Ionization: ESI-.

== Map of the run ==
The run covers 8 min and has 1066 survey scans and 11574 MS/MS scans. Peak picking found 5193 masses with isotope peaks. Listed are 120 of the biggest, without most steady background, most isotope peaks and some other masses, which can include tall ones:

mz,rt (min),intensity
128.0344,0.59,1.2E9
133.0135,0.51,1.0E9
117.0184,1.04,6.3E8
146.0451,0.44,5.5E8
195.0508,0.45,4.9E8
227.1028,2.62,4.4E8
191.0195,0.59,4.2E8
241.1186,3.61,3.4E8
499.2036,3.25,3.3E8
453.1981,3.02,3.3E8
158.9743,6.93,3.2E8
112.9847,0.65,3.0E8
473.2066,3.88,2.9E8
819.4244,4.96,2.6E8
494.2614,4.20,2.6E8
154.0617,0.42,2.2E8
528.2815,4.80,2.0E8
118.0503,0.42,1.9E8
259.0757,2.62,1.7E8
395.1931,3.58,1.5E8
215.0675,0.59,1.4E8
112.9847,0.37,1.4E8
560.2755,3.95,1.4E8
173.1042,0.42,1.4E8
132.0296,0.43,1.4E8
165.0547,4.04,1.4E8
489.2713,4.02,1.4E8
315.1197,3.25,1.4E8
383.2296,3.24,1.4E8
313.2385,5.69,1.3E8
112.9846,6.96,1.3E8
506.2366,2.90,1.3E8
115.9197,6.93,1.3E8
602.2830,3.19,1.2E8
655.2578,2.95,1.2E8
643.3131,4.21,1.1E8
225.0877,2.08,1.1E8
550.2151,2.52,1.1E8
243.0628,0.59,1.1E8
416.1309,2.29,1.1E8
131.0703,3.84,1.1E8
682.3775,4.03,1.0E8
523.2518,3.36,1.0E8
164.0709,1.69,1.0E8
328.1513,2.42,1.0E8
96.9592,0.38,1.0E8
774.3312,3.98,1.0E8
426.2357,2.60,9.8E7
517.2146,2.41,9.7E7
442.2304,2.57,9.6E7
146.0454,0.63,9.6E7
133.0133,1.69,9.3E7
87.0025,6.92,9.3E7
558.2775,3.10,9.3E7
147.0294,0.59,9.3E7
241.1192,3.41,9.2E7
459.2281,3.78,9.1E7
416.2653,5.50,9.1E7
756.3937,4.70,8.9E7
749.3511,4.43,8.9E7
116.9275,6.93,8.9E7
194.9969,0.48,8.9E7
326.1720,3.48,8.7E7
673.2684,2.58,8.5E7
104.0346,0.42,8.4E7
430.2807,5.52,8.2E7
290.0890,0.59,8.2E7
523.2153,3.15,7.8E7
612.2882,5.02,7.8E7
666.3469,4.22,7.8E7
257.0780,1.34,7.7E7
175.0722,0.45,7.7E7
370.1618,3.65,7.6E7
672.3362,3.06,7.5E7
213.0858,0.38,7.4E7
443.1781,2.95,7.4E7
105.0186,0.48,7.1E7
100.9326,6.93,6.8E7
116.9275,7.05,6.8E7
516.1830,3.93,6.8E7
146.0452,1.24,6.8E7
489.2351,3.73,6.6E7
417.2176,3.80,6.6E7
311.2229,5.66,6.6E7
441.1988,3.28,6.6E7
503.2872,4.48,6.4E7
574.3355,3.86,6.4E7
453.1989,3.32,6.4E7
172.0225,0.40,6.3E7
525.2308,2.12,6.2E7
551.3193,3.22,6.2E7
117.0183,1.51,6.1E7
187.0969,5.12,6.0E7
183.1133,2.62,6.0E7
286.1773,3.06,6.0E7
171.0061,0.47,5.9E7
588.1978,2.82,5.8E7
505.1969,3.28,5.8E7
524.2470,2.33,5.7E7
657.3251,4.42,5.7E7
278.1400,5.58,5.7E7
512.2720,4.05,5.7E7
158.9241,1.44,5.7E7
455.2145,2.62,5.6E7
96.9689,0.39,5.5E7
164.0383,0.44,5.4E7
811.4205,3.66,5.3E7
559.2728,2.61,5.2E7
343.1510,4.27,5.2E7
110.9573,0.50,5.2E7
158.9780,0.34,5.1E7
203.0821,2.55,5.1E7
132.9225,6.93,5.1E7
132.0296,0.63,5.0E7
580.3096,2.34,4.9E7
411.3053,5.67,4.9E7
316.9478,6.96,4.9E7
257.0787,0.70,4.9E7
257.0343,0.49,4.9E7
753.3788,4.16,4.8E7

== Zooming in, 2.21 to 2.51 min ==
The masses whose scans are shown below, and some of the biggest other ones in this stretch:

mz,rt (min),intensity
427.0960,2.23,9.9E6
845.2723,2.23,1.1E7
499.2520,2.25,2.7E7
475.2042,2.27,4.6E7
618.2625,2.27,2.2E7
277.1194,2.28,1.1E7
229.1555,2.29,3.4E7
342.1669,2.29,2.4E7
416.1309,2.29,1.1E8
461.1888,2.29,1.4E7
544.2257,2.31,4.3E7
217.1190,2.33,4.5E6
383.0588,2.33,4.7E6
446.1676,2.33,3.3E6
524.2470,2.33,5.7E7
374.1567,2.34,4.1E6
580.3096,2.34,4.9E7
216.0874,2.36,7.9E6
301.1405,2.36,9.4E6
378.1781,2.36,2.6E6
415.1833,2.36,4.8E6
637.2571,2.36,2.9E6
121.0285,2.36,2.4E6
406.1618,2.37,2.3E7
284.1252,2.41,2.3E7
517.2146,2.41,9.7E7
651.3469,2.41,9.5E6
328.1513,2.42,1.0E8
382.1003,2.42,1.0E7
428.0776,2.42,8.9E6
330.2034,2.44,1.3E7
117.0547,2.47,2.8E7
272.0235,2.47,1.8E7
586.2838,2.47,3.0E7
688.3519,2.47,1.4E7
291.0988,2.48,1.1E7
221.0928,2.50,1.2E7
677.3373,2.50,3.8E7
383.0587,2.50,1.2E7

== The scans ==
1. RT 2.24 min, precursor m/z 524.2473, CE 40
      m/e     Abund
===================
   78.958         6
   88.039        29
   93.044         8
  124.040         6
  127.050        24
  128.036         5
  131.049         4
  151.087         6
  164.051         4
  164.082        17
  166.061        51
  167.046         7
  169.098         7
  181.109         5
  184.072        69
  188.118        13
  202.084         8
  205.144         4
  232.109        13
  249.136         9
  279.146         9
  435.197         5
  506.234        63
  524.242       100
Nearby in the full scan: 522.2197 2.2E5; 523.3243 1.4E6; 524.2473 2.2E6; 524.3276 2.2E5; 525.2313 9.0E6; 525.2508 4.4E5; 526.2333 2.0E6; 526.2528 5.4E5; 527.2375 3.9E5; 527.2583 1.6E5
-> Neutral losses: H2O to 506.234. By mass alone: 88.039 C3H6NO2-.

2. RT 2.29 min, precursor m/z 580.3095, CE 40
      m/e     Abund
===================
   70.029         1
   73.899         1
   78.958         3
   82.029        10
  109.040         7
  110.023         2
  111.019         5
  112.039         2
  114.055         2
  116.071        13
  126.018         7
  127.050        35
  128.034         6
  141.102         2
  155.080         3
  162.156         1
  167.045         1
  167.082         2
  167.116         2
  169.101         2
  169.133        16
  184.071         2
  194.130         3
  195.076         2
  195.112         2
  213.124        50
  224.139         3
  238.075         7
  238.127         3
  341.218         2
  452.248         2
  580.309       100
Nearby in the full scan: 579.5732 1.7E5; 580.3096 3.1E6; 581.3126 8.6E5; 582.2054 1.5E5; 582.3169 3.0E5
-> By mass alone: 128.034 C5H6NO3-, 116.071 C5H10NO2-, 82.029 C4H4NO-.

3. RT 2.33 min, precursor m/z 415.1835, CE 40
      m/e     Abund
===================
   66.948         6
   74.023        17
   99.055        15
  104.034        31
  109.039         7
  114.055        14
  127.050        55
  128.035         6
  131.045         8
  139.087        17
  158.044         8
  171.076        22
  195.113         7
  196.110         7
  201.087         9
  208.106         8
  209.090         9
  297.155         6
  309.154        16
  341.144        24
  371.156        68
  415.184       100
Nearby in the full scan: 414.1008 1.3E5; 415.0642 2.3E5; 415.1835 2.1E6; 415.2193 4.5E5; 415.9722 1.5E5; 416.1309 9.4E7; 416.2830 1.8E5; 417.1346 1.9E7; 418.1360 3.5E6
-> By mass alone: 128.035 C5H6NO3-, 114.055 C5H8NO2-, 104.034 C3H6NO3-, 74.023 C2H4NO2-. Possible markers: 74.023 (glycinate). Formula candidates: C17H27N4O8- 0.18.

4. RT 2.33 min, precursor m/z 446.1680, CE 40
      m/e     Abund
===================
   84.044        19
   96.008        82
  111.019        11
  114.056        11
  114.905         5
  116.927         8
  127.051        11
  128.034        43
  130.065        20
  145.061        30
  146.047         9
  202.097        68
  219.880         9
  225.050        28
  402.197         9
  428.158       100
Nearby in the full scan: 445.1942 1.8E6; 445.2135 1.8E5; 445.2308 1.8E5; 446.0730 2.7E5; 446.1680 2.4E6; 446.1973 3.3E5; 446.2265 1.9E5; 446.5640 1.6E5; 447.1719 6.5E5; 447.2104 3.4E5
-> Ion C20H24N5O7-, likely [M-H]- of C20H25N5O7; structure open. Class: Polypeptides.
Assigned peaks:
  84.044 = C4H6NO-
  96.008 = C4H2NO2-
  111.019 = C4H3N2O2-
  114.056 = C5H8NO2-
  127.051 = C5H7N2O2-
  128.034 = C5H6NO3-
  130.065 = C9H8N-
  145.061 = C5H9N2O3-
  146.047 = C6H4N5-
  202.097 = C11H12N3O-
  225.050 = C9H9N2O5-
Ranked candidates for C20H25N5O7 [M-H]-:
  47% NC(=O)CCC(NC(=O)C(CC(=O)O)NC(=O)C(N)Cc1c[nH]c2ccccc12)C(=O)O
  53% none of these

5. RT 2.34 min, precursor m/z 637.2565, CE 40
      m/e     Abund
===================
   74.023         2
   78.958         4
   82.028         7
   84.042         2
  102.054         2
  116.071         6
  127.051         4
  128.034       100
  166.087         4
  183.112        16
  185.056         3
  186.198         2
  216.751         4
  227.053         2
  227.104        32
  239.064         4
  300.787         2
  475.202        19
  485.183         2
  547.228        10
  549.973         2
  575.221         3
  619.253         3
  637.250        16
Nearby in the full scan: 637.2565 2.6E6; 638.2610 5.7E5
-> Neutral losses: C6H10O5 to 475.202. By mass alone: 128.034 C5H6NO3-, 116.071 C5H10NO2-.

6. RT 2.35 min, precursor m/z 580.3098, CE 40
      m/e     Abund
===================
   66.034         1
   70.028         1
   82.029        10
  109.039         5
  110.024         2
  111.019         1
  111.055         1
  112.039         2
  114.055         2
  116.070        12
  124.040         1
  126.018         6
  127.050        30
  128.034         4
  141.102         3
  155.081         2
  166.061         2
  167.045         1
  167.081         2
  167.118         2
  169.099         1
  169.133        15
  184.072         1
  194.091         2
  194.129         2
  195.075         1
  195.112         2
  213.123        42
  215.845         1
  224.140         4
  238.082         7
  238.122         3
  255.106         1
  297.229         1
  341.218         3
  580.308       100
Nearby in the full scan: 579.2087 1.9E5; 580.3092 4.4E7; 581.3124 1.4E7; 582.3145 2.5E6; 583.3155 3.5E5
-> By mass alone: 126.018 C5H4NO3-, 116.070 C5H10NO2-, 109.039 C5H5N2O-.

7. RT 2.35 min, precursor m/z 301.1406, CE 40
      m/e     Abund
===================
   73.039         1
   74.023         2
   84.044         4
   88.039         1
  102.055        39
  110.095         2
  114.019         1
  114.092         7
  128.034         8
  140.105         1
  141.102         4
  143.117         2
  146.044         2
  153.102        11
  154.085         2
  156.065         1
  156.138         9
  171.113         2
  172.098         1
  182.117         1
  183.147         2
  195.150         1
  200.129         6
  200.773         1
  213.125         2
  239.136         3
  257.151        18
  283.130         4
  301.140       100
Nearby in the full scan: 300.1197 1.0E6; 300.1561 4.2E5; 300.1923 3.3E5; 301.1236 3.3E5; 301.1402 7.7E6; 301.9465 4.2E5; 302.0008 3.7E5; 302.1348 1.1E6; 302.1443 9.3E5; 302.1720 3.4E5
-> Ion C13H21N2O6-, likely [M-H]- of C13H22N2O6; structure open.
Assigned peaks:
  84.044 = C4H6NO-
  102.055 = C4H8NO2-
  110.095 = C7H12N-
  114.092 = C6H12NO-
  128.034 = C5H6NO3-
  141.102 = C7H13N2O-
  143.117 = C7H15N2O-
  146.044 = C5H8NO4-
  153.102 = C8H13N2O-
  154.085 = C8H12NO2-
  156.138 = C9H18NO-
  171.113 = C8H15N2O2-
  183.147 = C10H19N2O-
  239.136 = C12H19N2O3-
  283.130 = C13H19N2O5-
  301.140 = C13H21N2O6- (precursor)
Ranked candidates for C13H22N2O6 [M-H]-:
  7% 2-(6-acetamidohexanoylamino)pentanedioic acid, CC(=O)NCCCCCC(=O)NC(CCC(=O)O)C(=O)O
  5% CCCCCC(=O)NCC(=O)NC(CCC(=O)O)C(=O)O (in silico)
  88% none of these

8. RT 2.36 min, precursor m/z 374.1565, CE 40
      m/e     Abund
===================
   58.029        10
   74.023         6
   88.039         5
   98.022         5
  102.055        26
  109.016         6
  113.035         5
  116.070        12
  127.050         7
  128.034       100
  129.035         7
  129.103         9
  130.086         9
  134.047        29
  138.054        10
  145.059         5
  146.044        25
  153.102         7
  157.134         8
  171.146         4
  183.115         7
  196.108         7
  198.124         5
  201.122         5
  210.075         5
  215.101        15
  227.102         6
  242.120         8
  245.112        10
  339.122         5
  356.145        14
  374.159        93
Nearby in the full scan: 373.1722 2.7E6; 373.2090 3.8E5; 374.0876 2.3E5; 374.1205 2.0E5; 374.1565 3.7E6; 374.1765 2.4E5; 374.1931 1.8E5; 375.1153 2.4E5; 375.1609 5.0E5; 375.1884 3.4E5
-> Neutral losses: H2O to 356.145, C5H7NO3 to 245.112. Formula candidates: C15H24N3O8- 0.66. Under C15H24N3O8-: assigned ions: 356.145 C15H22N3O7-, 245.112 C10H17N2O5-, 242.120 C8H20NO7-, 227.102 C10H15N2O4-, 215.101 C9H15N2O4-, 210.075 C10H12NO4-, 201.122 C9H17N2O3-, 198.124 C9H16N3O2-, 196.108 C9H14N3O2-, 183.115 C14H15-, 157.134 C8H17N2O-, 153.102 C8H13N2O-, 146.044 C5H8NO4-, 145.059 C5H9N2O3-, 138.054 C7H8NO2-, 130.086 C6H12NO2-, 129.103 C6H13N2O-, 128.034 C5H6NO3-, 127.050 C5H7N2O2-, 116.070 C5H10NO2-, 113.035 C4H5N2O2-, 102.055 C4H8NO2-, 88.039 C3H6NO2-, 58.029 C2H4NO-.

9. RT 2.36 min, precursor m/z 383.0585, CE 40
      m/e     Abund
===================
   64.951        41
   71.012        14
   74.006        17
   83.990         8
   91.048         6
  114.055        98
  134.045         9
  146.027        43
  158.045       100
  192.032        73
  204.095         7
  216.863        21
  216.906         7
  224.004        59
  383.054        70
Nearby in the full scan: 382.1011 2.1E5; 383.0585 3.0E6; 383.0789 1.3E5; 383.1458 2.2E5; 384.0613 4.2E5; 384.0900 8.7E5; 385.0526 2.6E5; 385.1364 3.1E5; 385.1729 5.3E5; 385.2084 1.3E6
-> Best ion formula, uncertain: C12H19N2O8S2-. Class: Carboxylic acids and derivatives.
Assigned peaks:
  64.951 = HS2-
  71.012 = C3H3O2-
  74.006 = C2H4NS-
  83.990 = C3H2NS-
  114.055 = C5H8NO2-
  134.045 = C4H8NO4-
  146.027 = C5H8NO2S-
  158.045 = C6H8NO4-
  192.032 = C6H10NO4S-
  224.004 = C6H10NO4S2-
  383.054 = C12H19N2O8S2- (precursor)

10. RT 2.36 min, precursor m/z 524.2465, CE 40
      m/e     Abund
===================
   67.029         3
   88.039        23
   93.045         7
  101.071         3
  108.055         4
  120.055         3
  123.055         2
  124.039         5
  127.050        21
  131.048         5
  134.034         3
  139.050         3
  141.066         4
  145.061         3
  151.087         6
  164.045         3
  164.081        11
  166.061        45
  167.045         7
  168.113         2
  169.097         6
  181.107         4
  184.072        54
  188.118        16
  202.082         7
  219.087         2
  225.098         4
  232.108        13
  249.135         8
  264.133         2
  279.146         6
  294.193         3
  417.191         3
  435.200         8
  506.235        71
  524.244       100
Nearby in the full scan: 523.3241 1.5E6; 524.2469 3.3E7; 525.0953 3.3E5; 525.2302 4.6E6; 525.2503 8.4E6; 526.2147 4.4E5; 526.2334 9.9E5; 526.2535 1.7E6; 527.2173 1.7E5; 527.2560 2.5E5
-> Neutral losses: H2O to 506.235. By mass alone: 88.039 C3H6NO2-.

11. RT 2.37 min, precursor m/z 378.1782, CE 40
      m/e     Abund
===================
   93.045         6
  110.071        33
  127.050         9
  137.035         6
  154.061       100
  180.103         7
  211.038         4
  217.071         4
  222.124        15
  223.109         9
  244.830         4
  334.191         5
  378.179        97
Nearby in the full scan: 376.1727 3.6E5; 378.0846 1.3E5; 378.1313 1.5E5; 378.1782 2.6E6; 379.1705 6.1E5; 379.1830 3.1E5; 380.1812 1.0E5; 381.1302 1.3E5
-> No confident match or formula.

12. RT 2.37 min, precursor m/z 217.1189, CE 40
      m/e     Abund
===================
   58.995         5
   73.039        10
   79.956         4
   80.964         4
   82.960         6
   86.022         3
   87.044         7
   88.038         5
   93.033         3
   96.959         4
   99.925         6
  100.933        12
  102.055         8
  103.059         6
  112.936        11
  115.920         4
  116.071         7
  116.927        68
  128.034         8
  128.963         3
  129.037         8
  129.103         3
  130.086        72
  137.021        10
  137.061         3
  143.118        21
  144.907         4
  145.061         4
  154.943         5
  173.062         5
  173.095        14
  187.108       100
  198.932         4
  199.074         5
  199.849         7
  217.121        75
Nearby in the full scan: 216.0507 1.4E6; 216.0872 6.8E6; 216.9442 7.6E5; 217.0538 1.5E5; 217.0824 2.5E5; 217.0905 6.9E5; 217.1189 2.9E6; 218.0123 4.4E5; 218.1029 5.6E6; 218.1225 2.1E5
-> Neutral losses: CH2O to 187.108, C2H2O3 to 143.118. By mass alone: 128.034 C5H6NO3-, 116.071 C5H10NO2-, 102.055 C4H8NO2-, 87.044 C4H7O2-, 73.039 C2H5N2O-.

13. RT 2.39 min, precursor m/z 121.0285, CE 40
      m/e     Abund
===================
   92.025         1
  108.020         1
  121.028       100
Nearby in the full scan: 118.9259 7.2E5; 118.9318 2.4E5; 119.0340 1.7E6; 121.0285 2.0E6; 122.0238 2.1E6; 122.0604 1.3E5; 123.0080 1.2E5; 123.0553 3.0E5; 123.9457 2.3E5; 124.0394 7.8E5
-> Ion C7H5O2-, likely [M-H]- of C7H6O2; structure open.
Ranked candidates for C7H6O2 [M-H]-:
  16% 4-hydroxybenzaldehyde, O=Cc1ccc(O)cc1
  14% 2-Hydroxybenzaldehyde, O=Cc1ccccc1O
  70% none of these

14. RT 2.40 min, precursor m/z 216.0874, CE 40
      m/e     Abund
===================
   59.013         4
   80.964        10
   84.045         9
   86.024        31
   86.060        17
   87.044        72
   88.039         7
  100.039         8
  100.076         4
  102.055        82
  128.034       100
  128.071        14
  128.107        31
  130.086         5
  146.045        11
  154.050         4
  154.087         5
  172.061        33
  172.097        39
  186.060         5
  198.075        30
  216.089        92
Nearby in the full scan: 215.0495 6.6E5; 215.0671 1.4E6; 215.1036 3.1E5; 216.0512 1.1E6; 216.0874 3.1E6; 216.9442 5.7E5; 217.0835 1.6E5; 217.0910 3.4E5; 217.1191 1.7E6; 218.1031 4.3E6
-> Level 3: related to the [M-H]- ion of Val-Glu, CC(C)C(N)C(=O)NC(CCC(=O)O)C(=O)O, with -CH3N (-29.0265 Da). So [M-H]- of C9H15NO5. The link is tentative.
Assigned peaks:
  59.013 = C2H3O2-
  84.045 = C4H6NO-
  86.060 = C4H8NO-
  87.044 = C4H7O2-
  100.039 = C4H6NO2-
  102.055 = C4H8NO2-
  128.034 = C5H6NO3-
  128.107 = C7H14NO-
  146.045 = C5H8NO4-
  154.087 = C8H12NO2-
  172.097 = C8H14NO3-
  198.075 = C9H12NO4-

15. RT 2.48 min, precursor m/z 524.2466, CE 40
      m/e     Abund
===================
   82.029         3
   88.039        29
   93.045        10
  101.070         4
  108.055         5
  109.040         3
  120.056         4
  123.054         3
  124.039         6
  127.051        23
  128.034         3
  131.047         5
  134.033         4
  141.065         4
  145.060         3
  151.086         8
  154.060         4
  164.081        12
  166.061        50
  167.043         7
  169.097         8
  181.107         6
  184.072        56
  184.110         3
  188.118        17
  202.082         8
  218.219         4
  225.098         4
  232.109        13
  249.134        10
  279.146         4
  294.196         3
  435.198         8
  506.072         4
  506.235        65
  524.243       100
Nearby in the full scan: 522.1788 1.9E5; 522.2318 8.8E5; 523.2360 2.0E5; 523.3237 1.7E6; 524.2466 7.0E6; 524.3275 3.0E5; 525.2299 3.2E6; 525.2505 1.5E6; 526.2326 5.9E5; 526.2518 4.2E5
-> Neutral losses: H2O to 506.235. By mass alone: 145.060 C5H9N2O3-, 128.034 C5H6NO3-, 101.070 C4H9N2O-, 88.039 C3H6NO2-.

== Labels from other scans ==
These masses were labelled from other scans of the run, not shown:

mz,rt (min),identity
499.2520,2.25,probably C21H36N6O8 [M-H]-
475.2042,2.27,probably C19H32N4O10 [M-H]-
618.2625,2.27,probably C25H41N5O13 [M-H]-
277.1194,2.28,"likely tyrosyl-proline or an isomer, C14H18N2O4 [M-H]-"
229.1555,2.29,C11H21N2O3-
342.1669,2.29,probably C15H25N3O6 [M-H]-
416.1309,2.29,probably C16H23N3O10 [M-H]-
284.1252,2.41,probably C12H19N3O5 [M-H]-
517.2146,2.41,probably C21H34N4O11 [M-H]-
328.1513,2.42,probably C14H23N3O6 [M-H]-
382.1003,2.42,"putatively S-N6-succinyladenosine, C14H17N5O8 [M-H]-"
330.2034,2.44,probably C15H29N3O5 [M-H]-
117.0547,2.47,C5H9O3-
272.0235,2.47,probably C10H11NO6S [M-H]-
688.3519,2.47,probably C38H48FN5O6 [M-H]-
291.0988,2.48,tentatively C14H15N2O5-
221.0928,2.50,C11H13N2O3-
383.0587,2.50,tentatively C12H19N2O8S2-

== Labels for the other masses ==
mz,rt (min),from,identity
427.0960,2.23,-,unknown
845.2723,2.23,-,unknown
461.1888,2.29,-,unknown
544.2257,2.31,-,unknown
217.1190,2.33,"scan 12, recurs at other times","unknown (perhaps background, or a peak's tail)"
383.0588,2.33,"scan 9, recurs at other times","tentatively C12H19N2O8S2- (perhaps background, or a peak's tail)"
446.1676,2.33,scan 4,probably C20H25N5O7 [M-H]-
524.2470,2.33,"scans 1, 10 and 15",unknown
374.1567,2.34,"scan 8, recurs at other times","unknown (perhaps background, or a peak's tail)"
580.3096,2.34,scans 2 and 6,unknown
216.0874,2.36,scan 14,probably C9H15NO5 [M-H]-
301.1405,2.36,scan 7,probably C13H22N2O6 [M-H]-
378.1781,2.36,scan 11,unknown
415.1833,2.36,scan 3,unknown
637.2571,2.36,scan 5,unknown
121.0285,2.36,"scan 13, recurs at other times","probably C7H6O2 [M-H]- (perhaps background, or a peak's tail)"
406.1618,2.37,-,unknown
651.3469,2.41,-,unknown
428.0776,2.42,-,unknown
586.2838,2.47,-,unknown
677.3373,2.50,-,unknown